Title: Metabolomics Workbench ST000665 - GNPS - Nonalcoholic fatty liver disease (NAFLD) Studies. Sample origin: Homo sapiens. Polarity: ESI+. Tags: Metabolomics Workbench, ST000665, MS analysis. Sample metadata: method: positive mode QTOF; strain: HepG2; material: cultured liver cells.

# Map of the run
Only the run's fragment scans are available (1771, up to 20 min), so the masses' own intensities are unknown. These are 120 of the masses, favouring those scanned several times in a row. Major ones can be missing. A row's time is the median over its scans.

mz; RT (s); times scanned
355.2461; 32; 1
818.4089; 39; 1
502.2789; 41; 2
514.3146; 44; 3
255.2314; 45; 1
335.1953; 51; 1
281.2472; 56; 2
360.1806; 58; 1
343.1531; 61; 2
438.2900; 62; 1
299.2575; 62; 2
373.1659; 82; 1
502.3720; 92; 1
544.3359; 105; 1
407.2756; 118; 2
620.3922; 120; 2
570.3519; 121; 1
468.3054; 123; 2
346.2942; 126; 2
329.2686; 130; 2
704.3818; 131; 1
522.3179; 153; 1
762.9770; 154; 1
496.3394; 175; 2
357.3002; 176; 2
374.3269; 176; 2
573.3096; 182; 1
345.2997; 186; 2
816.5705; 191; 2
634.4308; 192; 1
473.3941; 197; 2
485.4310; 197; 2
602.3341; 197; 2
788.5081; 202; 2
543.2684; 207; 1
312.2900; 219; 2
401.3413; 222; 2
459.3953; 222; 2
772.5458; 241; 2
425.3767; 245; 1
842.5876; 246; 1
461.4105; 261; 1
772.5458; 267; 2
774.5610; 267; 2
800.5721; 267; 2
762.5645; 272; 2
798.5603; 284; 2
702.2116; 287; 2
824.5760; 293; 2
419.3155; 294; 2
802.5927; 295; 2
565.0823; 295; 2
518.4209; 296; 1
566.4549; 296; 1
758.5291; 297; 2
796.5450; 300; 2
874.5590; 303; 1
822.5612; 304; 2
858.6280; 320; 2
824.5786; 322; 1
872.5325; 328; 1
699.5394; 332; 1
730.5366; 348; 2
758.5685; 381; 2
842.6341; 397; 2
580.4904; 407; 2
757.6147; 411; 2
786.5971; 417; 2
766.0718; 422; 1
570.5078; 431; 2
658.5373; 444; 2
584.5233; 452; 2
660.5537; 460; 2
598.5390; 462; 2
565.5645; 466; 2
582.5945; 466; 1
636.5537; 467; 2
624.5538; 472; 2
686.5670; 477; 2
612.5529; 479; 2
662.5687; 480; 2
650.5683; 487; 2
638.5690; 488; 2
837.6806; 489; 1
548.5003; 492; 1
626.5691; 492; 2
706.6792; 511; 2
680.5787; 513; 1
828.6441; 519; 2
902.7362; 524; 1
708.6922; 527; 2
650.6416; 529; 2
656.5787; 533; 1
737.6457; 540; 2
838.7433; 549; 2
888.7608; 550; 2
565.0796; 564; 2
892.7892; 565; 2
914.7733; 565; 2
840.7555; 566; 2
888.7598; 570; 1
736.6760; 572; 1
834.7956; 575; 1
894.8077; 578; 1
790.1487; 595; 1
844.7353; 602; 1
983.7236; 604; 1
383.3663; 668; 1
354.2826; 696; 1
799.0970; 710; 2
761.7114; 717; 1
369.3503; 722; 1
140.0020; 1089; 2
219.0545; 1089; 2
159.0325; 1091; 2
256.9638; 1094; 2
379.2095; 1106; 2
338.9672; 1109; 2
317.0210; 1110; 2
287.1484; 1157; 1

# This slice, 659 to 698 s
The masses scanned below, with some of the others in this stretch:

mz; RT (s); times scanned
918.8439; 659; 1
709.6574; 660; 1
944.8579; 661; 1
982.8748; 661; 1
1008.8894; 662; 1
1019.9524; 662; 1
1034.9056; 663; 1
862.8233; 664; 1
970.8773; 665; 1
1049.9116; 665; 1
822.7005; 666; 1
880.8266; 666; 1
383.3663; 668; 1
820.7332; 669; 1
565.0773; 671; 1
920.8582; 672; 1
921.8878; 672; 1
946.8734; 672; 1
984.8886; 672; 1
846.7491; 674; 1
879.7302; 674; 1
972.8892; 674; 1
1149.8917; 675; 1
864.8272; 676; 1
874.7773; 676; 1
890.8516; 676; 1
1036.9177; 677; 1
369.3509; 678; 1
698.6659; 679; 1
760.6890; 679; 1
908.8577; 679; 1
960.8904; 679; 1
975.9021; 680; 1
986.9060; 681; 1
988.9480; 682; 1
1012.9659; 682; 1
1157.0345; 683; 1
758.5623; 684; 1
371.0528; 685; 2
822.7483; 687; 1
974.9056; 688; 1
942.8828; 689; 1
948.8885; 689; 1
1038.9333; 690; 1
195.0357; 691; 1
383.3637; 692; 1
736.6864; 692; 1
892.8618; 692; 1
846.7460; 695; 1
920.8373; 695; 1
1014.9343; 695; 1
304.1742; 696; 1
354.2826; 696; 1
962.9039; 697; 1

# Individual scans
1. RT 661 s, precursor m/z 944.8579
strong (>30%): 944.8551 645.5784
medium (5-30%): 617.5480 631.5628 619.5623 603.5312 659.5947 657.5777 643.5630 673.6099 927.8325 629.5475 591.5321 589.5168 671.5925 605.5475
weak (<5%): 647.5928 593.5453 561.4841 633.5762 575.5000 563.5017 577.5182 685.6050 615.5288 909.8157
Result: triacylglycerol; TG 57:3; C60H110O6; [M+NH4]+. Only the total of carbons and double bonds is known.
Fragment ions: 561.4841 C36H65O4+; 563.5017 C36H67O4+; 575.5000 C37H67O4+; 577.5182 C37H69O4+; 589.5168 C38H69O4+; 591.5321 C38H71O4+; 603.5312 C39H71O4+; 605.5475 C39H73O4+; 617.5480 C40H73O4+; 619.5623 C40H75O4+; 629.5475 C41H73O4+; 631.5628 C41H75O4+; 643.5630 C42H75O4+; 645.5784 C42H77O4+; 657.5777 C43H77O4+; 659.5947 C43H79O4+; 673.6099 C44H81O4+; 927.8325 C60H111O6+ loss of NH3; 944.8551 precursor

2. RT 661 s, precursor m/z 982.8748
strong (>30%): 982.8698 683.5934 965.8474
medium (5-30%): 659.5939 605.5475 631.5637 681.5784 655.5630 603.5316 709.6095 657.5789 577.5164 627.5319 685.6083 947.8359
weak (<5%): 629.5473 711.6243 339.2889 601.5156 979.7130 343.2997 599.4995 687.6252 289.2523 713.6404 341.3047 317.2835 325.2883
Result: Level 3: TG 60:5 | C63H112O6 | [M+NH4]+.
Fragment ions: 289.2523 C20H33O+; 339.2889 C21H39O3+; 343.2997 C24H39O+; 577.5164 C37H69O4+; 599.4995 C39H67O4+; 601.5156 C39H69O4+; 603.5316 C39H71O4+; 605.5475 C39H73O4+; 627.5319 C41H71O4+; 629.5473 C41H73O4+; 631.5637 C41H75O4+; 655.5630 C43H75O4+; 657.5789 C43H77O4+; 659.5939 C43H79O4+; 681.5784 C45H77O4+; 683.5934 C45H79O4+; 687.6252 C45H83O4+; 709.6095 C47H81O4+; 711.6243 C47H83O4+; 713.6404 C47H85O4+; 965.8474 C63H113O6+ loss of NH3; 982.8698 precursor

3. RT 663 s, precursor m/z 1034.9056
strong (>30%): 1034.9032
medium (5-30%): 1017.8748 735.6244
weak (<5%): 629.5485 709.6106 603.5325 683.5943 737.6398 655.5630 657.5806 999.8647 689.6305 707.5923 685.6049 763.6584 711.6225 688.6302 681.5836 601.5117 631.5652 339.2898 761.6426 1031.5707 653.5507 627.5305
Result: The ion is C67H120NO6+. Likely class: Glycerolipids.
Fragment ions: 339.2898 C21H39O3+; 603.5325 C39H71O4+; 627.5305 C41H71O4+; 629.5485 C41H73O4+; 631.5652 C41H75O4+; 653.5507 C43H73O4+; 655.5630 C43H75O4+; 657.5806 C43H77O4+; 681.5836 C45H77O4+; 683.5943 C45H79O4+; 688.6302 C44H82NO4+; 709.6106 C47H81O4+; 735.6244 C49H83O4+; 737.6398 C49H85O4+; 761.6426 C51H85O4+; 763.6584 C51H87O4+; 1034.9032 precursor

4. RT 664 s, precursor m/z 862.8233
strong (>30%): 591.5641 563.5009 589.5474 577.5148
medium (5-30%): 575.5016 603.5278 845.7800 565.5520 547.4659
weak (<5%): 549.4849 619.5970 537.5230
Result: Tentative composition C55H108NO5+.
Fragment ions: 549.4849 C35H65O4+; 563.5009 C36H67O4+; 565.5520 C37H73O3+

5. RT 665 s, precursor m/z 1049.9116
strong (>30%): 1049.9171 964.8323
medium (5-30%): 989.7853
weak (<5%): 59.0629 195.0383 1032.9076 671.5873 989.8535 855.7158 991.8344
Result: Tentative composition C67H121N2O6+. This ion alone may not settle the call.
Fragment ions: 855.7158 C53H95N2O6+ loss of C14H26; 964.8323 C62H110NO6+ loss of C5H11N; 989.8535 C65H113O6+ loss of C2H8N2; 1049.9171 precursor

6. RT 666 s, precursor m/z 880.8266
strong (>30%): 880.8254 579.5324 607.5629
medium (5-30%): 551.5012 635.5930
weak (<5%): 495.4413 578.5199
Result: Lipid: TG 52:0 (C55H106O6, [M+NH4]+).
Fragment ions: 551.5012 C35H67O4+; 579.5324 C37H71O4+; 607.5629 C39H75O4+; 880.8254 precursor

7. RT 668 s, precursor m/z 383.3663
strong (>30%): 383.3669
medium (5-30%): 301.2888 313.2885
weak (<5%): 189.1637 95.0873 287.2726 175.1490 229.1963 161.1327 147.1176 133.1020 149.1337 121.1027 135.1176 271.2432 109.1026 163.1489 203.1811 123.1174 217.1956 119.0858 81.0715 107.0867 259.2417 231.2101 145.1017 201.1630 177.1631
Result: The ion is C28H47+. Likely class: Steroids and steroid derivatives.
Fragment ions: 107.0867 C8H11+; 109.1026 C8H13+; 119.0858 C9H11+; 121.1027 C9H13+; 123.1174 C9H15+; 133.1020 C10H13+; 135.1176 C10H15+; 145.1017 C11H13+; 147.1176 C11H15+; 149.1337 C11H17+; 161.1327 C12H17+; 163.1489 C12H19+; 175.1490 C13H19+; 177.1631 C13H21+; 189.1637 C14H21+ loss of C14H26; 201.1630 C15H21+ loss of C13H26; 203.1811 C15H23+ loss of C13H24; 217.1956 C16H25+ loss of C12H22; 229.1963 C17H25+ loss of C11H22; 231.2101 C17H27+ loss of C11H20; 259.2417 C19H31+ loss of C9H16; 271.2432 C20H31+ loss of C8H16; 287.2726 C21H35+ loss of C7H12; 301.2888 C22H37+ loss of C6H10; 313.2885 C23H37+ loss of C5H10; 383.3669 precursor

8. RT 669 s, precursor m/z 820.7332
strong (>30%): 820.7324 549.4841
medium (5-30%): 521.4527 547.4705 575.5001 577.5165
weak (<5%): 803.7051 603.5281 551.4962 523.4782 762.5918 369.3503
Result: [M+NH4]+ of TG 48:2, C51H94O6 (rule-based lipid annotation).
Fragment ions: 547.4705 C35H63O4+; 549.4841 C35H65O4+; 575.5001 C37H67O4+; 577.5165 C37H69O4+; 820.7324 precursor

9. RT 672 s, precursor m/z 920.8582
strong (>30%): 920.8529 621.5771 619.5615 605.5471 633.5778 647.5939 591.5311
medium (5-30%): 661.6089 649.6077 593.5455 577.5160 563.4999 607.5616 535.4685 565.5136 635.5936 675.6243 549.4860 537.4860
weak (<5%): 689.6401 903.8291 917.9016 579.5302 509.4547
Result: Lipid: TG 55:1 (C58H110O6, [M+NH4]+).
Fragment ions: 535.4685 C34H63O4+; 537.4860 C34H65O4+; 549.4860 C35H65O4+; 563.4999 C36H67O4+; 577.5160 C37H69O4+; 591.5311 C38H71O4+; 605.5471 C39H73O4+; 633.5778 C41H77O4+; 635.5936 C41H79O4+; 647.5939 C42H79O4+; 661.6089 C43H81O4+; 675.6243 C44H83O4+; 689.6401 C45H85O4+

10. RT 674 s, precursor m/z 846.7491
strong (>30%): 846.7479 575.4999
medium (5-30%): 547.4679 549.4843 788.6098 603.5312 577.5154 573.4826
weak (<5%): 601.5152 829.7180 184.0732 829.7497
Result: Level 3: TG 50:3 | C53H96O6 | [M+NH4]+. Only the total of carbons and double bonds is known.
Fragment ions: 549.4843 C35H65O4+; 575.4999 C37H67O4+; 577.5154 C37H69O4+; 601.5152 C39H69O4+; 603.5312 C39H71O4+; 846.7479 precursor

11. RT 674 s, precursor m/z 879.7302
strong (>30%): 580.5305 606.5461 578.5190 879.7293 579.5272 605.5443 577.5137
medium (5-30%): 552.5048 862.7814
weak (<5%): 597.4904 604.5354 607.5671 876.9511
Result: Tentative composition C55H100NaO6+. This ion alone may not settle the call.

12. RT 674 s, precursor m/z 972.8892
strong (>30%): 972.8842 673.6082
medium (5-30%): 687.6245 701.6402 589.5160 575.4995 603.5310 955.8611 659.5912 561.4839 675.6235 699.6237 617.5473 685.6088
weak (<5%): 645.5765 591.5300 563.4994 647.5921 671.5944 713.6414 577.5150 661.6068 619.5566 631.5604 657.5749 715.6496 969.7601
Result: [M+NH4]+ of TG 59:3, C62H114O6 (rule-based lipid annotation).
Fragment ions: 589.5160 C38H69O4+; 603.5310 C39H71O4+; 617.5473 C40H73O4+; 671.5944 C44H79O4+; 685.6088 C45H81O4+; 687.6245 C45H83O4+; 701.6402 C46H85O4+; 713.6414 C47H85O4+

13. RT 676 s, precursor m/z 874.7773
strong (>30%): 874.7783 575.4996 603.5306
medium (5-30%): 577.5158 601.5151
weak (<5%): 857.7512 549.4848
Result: Lipid: TG 52:3 (C55H100O6, [M+NH4]+).
Fragment ions: 575.4996 C37H67O4+; 577.5158 C37H69O4+; 601.5151 C39H69O4+; 603.5306 C39H71O4+; 874.7783 precursor

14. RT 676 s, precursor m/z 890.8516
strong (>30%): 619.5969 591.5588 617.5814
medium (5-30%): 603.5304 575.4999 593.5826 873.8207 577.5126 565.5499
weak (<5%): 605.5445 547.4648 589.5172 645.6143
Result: Tentative composition C57H112NO5+. A better scan would help confirm this.

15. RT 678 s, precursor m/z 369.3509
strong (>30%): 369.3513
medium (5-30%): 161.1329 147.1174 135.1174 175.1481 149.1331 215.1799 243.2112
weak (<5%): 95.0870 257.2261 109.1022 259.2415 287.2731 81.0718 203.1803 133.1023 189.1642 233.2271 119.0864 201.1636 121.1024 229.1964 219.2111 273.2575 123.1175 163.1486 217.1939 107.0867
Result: The ion is C27H45+. Likely class: Steroids and steroid derivatives.
Fragment ions: 95.0870 C7H11+; 107.0867 C8H11+; 109.1022 C8H13+; 119.0864 C9H11+; 121.1024 C9H13+; 123.1175 C9H15+; 133.1023 C10H13+; 135.1174 C10H15+; 147.1174 C11H15+; 149.1331 C11H17+; 161.1329 C12H17+; 163.1486 C12H19+; 175.1481 C13H19+ loss of C14H26; 189.1642 C14H21+ loss of C13H24; 201.1636 C15H21+ loss of C12H24; 203.1803 C15H23+ loss of C12H22; 215.1799 C16H23+ loss of C11H22; 217.1939 C16H25+ loss of C11H20; 219.2111 C16H27+ loss of C11H18; 229.1964 C17H25+ loss of C10H20; 233.2271 C17H29+ loss of C10H16; 243.2112 C18H27+ loss of C9H18; 257.2261 C19H29+ loss of C8H16; 259.2415 C19H31+ loss of C8H14; 273.2575 C20H33+ loss of C7H12; 287.2731 C21H35+ loss of C6H10; 369.3513 precursor

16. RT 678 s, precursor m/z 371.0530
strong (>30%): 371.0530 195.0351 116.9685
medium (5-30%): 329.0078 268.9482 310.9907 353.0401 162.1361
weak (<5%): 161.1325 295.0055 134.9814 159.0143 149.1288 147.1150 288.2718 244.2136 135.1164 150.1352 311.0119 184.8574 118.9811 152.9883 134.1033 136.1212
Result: Likely metal adduct ion.

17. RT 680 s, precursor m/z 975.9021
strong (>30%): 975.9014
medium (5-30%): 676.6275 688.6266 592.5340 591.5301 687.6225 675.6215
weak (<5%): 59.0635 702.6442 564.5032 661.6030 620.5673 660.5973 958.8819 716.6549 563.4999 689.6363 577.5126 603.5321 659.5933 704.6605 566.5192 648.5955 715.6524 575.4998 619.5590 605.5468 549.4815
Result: Losses from the precursor: NH3 to 958.8819. No formula scored well. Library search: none. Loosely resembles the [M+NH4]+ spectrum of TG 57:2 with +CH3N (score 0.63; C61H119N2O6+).

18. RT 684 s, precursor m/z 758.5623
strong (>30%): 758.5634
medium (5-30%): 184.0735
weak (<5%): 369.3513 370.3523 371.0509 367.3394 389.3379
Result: Fragments are those of a phosphatidylcholine. Mass fits PC 34:2, C42H80NO8P, as [M+H]+.
Fragment ions: 184.0735 C5H15NO4P+; 369.3513 C27H45+; 758.5634 precursor

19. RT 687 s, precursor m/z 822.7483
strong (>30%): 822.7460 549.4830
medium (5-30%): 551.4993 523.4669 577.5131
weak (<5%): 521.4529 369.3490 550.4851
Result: triacylglycerol; TG 48:1; C51H96O6; [M+NH4]+.
Fragment ions: 521.4529 C33H61O4+

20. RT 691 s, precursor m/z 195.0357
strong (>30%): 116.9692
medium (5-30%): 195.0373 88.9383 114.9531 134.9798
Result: Likely inorganic or metal-containing ion.

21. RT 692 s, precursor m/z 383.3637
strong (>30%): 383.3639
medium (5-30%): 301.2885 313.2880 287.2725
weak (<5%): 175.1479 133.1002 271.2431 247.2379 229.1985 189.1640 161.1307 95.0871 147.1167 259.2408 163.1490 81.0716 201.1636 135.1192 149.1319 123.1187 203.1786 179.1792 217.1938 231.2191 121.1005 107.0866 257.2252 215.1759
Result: Candidate ion formulas, none certain: C28H47+, score 0.53. Assuming C28H47+: assigned ions: 313.2880 C23H37+, 301.2885 C22H37+, 287.2725 C21H35+, 271.2431 C20H31+, 259.2408 C19H31+, 257.2252 C19H29+, 217.1938 C16H25+, 203.1786 C15H23+, 201.1636 C15H21+, 189.1640 C14H21+, 179.1792 C13H23+, 175.1479 C13H19+, 163.1490 C12H19+, 149.1319 C11H17+, 147.1167 C11H15+, 133.1002 C10H13+, 121.1005 C9H13+, 107.0866 C8H11+. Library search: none.

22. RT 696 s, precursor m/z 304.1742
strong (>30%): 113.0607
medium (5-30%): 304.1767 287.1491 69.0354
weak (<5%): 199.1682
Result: The ion is C14H26NO6+.
Fragment ions: 113.0607 C6H9O2+ loss of C8H17NO4; 287.1491 C14H23O6+ loss of NH3; 304.1767 precursor

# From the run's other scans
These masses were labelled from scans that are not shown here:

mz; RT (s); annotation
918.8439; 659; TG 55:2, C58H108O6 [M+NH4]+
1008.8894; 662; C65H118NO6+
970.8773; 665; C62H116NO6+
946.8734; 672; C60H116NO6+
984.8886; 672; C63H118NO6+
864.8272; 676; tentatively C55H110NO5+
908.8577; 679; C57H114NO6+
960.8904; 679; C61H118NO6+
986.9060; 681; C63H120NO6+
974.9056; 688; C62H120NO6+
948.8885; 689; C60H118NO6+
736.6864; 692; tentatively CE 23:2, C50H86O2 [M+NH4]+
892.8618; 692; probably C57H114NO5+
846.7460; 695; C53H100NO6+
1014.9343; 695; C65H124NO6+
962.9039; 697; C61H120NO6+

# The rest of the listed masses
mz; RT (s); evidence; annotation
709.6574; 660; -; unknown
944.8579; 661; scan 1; TG 57:3, C60H110O6 [M+NH4]+
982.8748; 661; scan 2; TG 60:5, C63H112O6 [M+NH4]+
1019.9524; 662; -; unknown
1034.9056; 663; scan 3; C67H120NO6+
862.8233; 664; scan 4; tentatively C55H108NO5+
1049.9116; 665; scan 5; tentatively C67H121N2O6+
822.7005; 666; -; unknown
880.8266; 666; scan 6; TG 52:0, C55H106O6 [M+NH4]+
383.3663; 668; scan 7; C28H47+
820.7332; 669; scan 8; TG 48:2, C51H94O6 [M+NH4]+
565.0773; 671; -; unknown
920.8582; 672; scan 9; TG 55:1, C58H110O6 [M+NH4]+
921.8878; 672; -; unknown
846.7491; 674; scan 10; TG 50:3, C53H96O6 [M+NH4]+
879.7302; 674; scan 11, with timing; probably [M+Na]+ of the molecule that gives 874.7773 (TG 52:3)
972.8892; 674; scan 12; TG 59:3, C62H114O6 [M+NH4]+
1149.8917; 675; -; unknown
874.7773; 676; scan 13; TG 52:3, C55H100O6 [M+NH4]+
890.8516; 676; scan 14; tentatively C57H112NO5+
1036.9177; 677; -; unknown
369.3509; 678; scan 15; C27H45+
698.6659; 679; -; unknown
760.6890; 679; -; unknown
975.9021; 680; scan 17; unknown
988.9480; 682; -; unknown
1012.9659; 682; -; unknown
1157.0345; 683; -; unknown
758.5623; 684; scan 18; PC 34:2, C42H80NO8P [M+H]+
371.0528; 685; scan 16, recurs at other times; probably a metal adduct ion (perhaps background, or a peak's tail)
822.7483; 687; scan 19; TG 48:1, C51H96O6 [M+NH4]+
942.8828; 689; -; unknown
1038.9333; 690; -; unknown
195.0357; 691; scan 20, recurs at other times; probably an inorganic or metal-containing ion (perhaps background, or a peak's tail)
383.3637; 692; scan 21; unknown
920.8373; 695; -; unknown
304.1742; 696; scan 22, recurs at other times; C14H26NO6+ (perhaps background, or a peak's tail)
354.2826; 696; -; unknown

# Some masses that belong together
- At 676 s, 2 masses probably come from one molecule, TG 52:3 (C55H100O6): 874.7773 [M+NH4]+ and 879.7302 [M+Na]+.